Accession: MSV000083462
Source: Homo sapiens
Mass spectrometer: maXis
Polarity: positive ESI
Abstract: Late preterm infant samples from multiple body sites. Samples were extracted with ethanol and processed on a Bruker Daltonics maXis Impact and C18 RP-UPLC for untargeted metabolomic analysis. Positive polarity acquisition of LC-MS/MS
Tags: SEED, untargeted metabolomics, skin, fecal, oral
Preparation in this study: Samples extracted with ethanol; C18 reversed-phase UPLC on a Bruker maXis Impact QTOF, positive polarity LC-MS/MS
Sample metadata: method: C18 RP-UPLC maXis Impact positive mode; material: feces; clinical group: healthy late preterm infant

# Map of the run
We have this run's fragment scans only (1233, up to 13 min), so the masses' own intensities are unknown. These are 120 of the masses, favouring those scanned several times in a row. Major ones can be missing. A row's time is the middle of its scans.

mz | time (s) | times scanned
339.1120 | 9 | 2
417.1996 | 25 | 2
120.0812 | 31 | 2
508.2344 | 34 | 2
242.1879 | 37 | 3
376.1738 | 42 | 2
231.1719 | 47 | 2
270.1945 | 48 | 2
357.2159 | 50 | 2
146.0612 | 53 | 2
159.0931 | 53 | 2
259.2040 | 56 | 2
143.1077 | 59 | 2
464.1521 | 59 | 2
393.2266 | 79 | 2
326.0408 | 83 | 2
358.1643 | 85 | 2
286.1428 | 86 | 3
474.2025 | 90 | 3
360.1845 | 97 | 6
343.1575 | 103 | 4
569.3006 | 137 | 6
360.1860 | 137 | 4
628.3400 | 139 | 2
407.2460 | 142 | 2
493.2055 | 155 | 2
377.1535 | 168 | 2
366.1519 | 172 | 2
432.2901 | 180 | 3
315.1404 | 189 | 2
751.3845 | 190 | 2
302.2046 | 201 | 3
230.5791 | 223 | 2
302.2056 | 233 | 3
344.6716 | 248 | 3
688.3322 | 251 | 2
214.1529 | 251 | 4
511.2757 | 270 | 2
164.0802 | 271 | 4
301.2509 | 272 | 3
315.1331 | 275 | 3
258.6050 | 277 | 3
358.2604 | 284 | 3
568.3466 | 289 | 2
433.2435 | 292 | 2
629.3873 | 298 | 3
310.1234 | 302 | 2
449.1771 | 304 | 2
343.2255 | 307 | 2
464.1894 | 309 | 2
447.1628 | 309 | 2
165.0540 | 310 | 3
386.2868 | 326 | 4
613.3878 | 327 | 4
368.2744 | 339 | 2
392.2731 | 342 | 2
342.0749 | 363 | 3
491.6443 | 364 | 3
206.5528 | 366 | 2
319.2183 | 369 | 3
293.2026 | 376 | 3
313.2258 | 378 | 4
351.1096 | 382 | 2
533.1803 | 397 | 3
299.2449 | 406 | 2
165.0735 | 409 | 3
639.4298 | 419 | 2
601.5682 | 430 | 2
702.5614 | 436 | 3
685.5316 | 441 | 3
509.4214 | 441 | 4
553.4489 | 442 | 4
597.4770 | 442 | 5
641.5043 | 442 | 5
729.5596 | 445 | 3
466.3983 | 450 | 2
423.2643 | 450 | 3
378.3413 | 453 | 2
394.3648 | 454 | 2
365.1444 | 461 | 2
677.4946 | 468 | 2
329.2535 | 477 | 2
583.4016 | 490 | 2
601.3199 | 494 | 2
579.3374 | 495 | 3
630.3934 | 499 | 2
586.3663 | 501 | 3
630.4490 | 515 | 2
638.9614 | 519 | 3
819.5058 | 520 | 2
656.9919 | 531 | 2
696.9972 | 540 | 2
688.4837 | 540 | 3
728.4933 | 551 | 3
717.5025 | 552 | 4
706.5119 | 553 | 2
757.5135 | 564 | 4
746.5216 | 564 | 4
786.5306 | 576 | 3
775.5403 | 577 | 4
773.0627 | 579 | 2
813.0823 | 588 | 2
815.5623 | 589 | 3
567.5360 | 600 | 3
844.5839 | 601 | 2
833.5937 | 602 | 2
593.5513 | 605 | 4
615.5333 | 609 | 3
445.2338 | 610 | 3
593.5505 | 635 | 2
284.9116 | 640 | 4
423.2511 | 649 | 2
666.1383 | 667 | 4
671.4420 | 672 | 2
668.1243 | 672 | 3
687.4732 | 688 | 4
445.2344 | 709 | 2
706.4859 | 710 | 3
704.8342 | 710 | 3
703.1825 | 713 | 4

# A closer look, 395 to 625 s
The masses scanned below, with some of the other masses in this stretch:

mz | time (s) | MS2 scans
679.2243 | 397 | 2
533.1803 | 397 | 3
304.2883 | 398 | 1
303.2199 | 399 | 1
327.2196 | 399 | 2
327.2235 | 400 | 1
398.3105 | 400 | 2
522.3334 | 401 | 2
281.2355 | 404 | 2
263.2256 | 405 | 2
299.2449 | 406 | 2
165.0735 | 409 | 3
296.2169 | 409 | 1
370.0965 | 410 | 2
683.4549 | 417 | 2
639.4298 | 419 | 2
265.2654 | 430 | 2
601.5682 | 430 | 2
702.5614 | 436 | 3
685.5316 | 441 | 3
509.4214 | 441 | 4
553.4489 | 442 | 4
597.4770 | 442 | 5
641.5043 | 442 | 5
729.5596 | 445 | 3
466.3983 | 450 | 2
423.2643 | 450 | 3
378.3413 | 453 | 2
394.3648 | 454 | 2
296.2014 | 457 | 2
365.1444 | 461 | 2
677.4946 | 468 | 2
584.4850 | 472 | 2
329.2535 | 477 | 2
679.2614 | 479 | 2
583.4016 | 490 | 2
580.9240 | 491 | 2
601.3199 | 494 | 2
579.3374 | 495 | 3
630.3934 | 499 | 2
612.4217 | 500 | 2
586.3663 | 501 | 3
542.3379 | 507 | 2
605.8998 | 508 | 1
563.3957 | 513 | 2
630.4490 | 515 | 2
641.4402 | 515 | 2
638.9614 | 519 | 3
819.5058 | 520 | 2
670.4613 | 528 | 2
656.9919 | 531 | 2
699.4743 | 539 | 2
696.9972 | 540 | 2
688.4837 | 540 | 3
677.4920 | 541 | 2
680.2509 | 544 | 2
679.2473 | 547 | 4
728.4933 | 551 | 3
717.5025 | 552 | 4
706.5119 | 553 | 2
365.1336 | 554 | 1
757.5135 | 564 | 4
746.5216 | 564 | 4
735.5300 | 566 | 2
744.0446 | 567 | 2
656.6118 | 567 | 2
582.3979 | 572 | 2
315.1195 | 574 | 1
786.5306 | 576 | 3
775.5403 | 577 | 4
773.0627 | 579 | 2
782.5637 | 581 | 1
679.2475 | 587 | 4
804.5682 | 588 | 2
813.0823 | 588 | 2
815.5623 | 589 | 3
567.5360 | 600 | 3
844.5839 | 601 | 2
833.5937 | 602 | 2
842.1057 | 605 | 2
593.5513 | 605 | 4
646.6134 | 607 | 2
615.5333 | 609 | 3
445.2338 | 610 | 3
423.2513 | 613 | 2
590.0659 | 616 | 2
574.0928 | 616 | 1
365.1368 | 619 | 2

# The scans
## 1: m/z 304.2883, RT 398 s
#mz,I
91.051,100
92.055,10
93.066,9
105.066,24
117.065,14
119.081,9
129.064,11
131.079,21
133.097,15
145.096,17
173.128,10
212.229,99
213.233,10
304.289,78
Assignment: Not annotated.

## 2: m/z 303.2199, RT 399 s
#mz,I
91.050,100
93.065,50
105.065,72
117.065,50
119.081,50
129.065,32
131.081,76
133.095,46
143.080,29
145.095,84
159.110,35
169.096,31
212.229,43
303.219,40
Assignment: Not annotated.

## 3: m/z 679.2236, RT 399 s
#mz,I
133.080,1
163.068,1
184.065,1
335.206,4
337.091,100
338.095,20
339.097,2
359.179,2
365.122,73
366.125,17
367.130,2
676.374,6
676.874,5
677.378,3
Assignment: Tentative formulas, best first: C32H39O16+, score 0.56. The first would be C32H38O16 as [M+H]+.

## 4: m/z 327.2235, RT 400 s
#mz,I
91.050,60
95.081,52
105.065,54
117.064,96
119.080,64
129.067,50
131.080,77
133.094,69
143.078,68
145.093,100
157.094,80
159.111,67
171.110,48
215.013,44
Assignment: Low-mass fragments fit 105.065 C3H9N2O2+.

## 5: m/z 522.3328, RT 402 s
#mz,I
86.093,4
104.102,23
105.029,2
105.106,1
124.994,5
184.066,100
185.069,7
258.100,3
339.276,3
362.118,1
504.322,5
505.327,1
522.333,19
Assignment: Tentative formulas, best first: C31H44N3O4+, score 0.16.

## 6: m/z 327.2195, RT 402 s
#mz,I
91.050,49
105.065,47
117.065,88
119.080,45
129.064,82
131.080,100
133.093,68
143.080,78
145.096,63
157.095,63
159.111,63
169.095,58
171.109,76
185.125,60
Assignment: Low-mass fragments fit 117.065 C4H9N2O2+.

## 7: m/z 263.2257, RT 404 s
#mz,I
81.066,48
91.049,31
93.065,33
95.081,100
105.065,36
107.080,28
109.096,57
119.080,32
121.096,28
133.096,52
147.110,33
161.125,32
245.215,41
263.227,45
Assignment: Losses from the precursor: H2O to 245.215.

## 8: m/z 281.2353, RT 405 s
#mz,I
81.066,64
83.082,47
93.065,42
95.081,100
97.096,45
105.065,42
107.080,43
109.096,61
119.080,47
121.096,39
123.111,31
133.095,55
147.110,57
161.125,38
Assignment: No confident match or formula.

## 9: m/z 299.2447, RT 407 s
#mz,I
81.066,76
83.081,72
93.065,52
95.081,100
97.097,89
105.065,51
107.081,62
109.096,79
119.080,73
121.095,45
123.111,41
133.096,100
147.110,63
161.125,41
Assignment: Low-mass fragments fit 107.081 C3H11N2O2+.

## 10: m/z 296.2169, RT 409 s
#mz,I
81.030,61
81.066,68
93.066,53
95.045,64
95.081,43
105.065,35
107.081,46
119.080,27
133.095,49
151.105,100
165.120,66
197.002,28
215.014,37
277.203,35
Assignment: Low-mass fragments fit 119.080 C4H11N2O2+, 107.081 C3H11N2O2+.

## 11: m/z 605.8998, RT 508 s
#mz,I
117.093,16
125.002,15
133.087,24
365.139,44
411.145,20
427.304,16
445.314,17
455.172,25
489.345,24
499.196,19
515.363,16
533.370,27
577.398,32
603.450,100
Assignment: Low-mass fragments fit 117.093 C6H13O2+.

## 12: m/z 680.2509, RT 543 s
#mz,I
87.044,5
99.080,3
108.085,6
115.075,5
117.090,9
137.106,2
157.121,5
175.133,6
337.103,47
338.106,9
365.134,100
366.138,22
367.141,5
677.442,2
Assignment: Low-mass fragments fit 87.044 C4H7O2+. Tentative formulas, best first: C39H38NO10+, score 0.18.

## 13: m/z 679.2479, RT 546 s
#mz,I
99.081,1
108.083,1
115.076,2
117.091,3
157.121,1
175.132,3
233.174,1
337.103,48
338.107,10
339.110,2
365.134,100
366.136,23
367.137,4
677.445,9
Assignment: No annotation.

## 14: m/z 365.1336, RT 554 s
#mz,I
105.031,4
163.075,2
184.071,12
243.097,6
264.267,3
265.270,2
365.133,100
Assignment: Tentative formulas, best first: C17H21N2O7+, score 0.12.

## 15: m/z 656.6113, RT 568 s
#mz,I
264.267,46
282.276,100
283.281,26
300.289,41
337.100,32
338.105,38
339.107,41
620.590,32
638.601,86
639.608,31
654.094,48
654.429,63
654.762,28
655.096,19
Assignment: Best ion formula, uncertain: C40H82NO5+. This scan alone may not settle the call.

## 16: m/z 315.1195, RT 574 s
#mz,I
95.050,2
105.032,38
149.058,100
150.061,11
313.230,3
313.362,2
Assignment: Best ion formula, uncertain: C18H19O5+. This scan alone may not settle the call. Much of the strong signal is not assigned to this ion.

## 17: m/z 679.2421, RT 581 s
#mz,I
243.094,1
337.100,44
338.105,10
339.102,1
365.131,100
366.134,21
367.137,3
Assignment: Tentative formulas, best first: C36H39O13+, score 0.15.

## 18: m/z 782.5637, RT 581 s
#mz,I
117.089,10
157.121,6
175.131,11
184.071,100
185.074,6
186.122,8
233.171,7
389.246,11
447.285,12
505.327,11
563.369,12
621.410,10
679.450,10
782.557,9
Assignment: Best ion formula, uncertain: C44H81NO8P+.

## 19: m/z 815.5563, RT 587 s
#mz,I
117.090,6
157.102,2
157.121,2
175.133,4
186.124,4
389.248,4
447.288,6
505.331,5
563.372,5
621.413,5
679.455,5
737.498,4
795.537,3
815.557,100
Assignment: Best ion formula, uncertain: C46H81NaO8P+. This ion alone may not settle the call.
Peaks:
- 815.557 = C46H81NaO8P+ precursor
- 175.133 = C9H19O3+
- 157.102 = C12H13+

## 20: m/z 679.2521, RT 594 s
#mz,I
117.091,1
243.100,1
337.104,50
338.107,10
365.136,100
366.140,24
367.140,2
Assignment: Tentative formulas, best first: C40H39O10+, score 0.15.

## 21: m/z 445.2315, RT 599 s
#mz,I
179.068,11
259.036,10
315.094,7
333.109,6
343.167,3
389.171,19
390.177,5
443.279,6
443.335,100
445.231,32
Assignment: Best ion formula, uncertain: C20H39NaO7P+. Much of the strong signal is not assigned to this ion.

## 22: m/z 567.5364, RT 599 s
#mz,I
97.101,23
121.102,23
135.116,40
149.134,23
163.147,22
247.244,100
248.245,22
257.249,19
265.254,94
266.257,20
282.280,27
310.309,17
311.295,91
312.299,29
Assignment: Composition C36H71O4+; not identified further.
Peaks:
- 311.295 = C20H39O2+
- 265.254 = C18H33O+
- 257.249 = C16H33O2+
- 247.244 = C18H31+
- 163.147 = C12H19+
- 149.134 = C11H17+
- 135.116 = C10H15+
- 121.102 = C9H13+
- 97.101 = C7H13+

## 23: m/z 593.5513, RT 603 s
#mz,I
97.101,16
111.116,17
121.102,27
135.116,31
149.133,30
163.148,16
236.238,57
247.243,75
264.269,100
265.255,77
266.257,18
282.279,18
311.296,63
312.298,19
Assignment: Composition C38H73O4+; not identified further. This scan alone may not settle the call.
Peaks:
- 311.296 = C20H39O2+
- 265.255 = C18H33O+
- 247.243 = C18H31+
- 163.148 = C12H19+
- 149.133 = C11H17+
- 135.116 = C10H15+
- 121.102 = C9H13+
- 111.116 = C8H15+
- 97.101 = C7H13+

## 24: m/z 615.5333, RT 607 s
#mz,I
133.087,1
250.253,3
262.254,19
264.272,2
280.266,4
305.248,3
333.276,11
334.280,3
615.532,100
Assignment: Composition C38H72NaO4+; not identified further. This ion alone may not settle the call.

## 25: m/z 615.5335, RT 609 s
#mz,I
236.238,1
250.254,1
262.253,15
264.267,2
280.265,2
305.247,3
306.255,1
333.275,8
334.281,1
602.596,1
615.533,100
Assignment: Composition C38H72NaO4+; not identified further. This ion alone may not settle the call.

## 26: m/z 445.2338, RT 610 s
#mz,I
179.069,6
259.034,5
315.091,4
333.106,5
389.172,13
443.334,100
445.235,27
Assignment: Best ion formula, uncertain: C20H39NaO7P+. Much of the strong signal is not assigned to this ion.

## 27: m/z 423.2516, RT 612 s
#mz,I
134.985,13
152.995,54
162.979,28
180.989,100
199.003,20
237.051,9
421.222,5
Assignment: Likely formula C20H39O7P ([M+H]+, ion C20H40O7P+). This scan alone may not settle the call.
Candidates for C20H39O7P [M+H]+, with the chance of each:
- dibutyl 2-dibutoxyphosphorylbutanedioate, CCCCOC(=O)CC(C(=O)OCCCC)P(=O)(OCCCC)OCCCC: 0.30
- (1,4-dioctoxy-1,4-dioxobutan-2-yl)phosphonic acid, CCCCCCCCOC(=O)CC(C(=O)OCCCCCCCC)P(=O)(O)O: 0.11
- other: 0.59
Peaks:
- 237.051 = C8H14O6P+
- 180.989 = C4H6O6P+
- 162.979 = C4H4O5P+
- 152.995 = C3H6O5P+
- 134.985 = C3H4O4P+

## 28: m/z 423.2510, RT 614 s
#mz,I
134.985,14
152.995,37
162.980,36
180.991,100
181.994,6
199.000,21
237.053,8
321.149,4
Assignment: Likely formula C20H39O7P ([M+H]+, ion C20H40O7P+). This scan alone may not settle the call.
Candidates for C20H39O7P [M+H]+, with the chance of each:
- dibutyl 2-dibutoxyphosphorylbutanedioate, CCCCOC(=O)CC(C(=O)OCCCC)P(=O)(OCCCC)OCCCC: 0.30
- (1,4-dioctoxy-1,4-dioxobutan-2-yl)phosphonic acid, CCCCCCCCOC(=O)CC(C(=O)OCCCCCCCC)P(=O)(O)O: 0.11
- other: 0.59
Peaks:
- 321.149 = C14H26O6P+
- 237.053 = C8H14O6P+
- 199.000 = C4H8O7P+
- 180.991 = C4H6O6P+
- 162.980 = C4H4O5P+
- 152.995 = C3H6O5P+
- 134.985 = C3H4O4P+

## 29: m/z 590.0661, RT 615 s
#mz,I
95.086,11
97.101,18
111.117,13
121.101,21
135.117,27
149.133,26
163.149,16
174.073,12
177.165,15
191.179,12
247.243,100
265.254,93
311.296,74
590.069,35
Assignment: Low-mass fragments fit 111.117 C8H15+, 97.101 C7H13+.

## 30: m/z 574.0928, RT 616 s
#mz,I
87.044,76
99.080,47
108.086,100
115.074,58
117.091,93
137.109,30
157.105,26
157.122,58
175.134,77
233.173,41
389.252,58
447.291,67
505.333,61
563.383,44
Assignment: Low-mass fragments fit 137.109 C8H13N2+, 87.044 C4H7O2+.

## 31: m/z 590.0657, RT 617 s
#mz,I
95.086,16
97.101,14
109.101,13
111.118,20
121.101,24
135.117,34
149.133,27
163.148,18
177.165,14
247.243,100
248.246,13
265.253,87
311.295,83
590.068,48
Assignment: Low-mass fragments fit 111.118 C8H15+, 97.101 C7H13+.

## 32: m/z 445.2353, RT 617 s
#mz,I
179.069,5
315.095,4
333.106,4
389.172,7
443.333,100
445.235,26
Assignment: Appears at about the same time as scan 27, and the two masses fit one molecule, C20H39O7P, as [M+H]+ there and [M+Na]+ here. So this ion is probably C20H39NaO7P+.

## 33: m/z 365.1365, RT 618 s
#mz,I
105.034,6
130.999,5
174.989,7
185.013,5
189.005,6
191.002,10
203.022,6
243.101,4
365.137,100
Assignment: Best ion formula, uncertain: C20H22NaO5+. This scan alone may not settle the call.

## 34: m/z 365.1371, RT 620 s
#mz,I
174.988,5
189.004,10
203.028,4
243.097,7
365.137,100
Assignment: Best ion formula, uncertain: C20H22NaO5+. This scan alone may not settle the call.

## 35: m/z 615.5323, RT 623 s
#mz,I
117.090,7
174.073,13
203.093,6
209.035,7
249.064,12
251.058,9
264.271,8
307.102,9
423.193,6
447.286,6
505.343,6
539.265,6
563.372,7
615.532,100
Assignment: Best ion formula, uncertain: C38H72NaO4+. This scan alone may not settle the call.

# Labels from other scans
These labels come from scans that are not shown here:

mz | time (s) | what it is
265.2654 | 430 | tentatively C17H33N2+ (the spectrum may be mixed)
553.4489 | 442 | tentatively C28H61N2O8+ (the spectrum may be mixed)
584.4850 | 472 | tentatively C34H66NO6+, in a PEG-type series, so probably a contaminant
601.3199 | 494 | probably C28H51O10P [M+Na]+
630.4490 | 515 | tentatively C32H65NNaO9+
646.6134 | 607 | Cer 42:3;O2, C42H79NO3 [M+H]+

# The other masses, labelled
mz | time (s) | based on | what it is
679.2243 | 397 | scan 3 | unassigned
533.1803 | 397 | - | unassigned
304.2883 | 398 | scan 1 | unassigned
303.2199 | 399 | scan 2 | unassigned
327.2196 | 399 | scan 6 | unassigned
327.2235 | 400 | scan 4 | unassigned
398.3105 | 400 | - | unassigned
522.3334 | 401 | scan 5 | unassigned
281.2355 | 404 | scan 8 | unassigned
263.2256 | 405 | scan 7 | unassigned
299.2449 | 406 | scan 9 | unassigned
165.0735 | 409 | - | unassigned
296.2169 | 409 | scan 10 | unassigned
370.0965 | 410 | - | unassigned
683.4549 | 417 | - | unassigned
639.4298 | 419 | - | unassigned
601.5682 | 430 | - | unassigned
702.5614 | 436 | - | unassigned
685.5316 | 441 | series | probably a PEG-type polymer or detergent, in a series 44.026 Da apart in neutral mass
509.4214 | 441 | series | probably a PEG-type polymer or detergent, in a series 44.026 Da apart in neutral mass
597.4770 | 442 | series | probably a PEG-type polymer or detergent, in a series 44.026 Da apart in neutral mass
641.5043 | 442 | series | probably a PEG-type polymer or detergent, in a series 44.026 Da apart in neutral mass
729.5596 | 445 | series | probably a PEG-type polymer or detergent, in a series 44.026 Da apart in neutral mass
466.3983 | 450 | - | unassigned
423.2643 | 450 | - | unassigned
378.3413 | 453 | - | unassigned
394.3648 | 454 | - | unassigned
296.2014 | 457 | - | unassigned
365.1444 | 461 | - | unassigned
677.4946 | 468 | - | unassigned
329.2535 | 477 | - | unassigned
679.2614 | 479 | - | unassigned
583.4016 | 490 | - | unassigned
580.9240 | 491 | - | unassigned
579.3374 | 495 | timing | probably [M+H]+ of the molecule that gives 601.3199 (C28H51O10P)
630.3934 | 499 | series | probably a PEG-type polymer or detergent, in a series 44.026 Da apart in neutral mass
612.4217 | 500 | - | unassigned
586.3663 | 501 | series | probably a PEG-type polymer or detergent, in a series 44.026 Da apart in neutral mass
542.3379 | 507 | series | probably a PEG-type polymer or detergent, in a series 44.026 Da apart in neutral mass
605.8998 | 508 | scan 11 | unassigned
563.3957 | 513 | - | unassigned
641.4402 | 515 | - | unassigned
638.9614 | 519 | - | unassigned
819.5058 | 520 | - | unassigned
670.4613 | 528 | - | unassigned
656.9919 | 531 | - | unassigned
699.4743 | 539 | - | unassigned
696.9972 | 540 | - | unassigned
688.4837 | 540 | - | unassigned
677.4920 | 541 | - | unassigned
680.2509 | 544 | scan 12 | unassigned
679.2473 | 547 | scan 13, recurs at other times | unassigned (perhaps background, or a peak's tail)
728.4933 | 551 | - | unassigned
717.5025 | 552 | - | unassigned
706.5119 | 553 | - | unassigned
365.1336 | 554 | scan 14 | unassigned
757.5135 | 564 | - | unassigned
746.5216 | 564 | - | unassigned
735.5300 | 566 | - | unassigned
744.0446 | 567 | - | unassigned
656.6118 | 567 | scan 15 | tentatively C40H82NO5+
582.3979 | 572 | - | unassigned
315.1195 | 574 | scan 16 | tentatively C18H19O5+ (the spectrum may be mixed)
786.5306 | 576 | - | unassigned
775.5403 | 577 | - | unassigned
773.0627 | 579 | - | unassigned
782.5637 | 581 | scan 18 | tentatively C44H81NO8P+
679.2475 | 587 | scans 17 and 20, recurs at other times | unassigned (perhaps background, or a peak's tail)
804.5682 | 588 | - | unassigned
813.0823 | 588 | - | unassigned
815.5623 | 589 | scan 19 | tentatively C46H81NaO8P+
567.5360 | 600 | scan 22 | C36H71O4+
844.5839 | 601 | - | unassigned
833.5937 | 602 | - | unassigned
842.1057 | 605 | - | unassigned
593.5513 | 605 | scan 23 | probably C38H73O4+
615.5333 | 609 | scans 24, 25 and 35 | probably C38H72NaO4+
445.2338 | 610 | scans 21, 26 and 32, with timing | probably [M+Na]+ of the molecule that gives 423.2513 (C20H39O7P)
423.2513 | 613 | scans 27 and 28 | probably C20H39O7P [M+H]+
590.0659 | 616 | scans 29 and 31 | unassigned
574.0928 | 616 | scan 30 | unassigned
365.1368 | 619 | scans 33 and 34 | tentatively C20H22NaO5+

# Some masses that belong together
- At 494 s, 2 masses probably come from one molecule, C28H51O10P: 601.3199 [M+Na]+ and 579.3374 [M+H]+.
- At 613 s, 2 masses probably come from one molecule, C20H39O7P: 423.2513 [M+H]+ and 445.2338 [M+Na]+.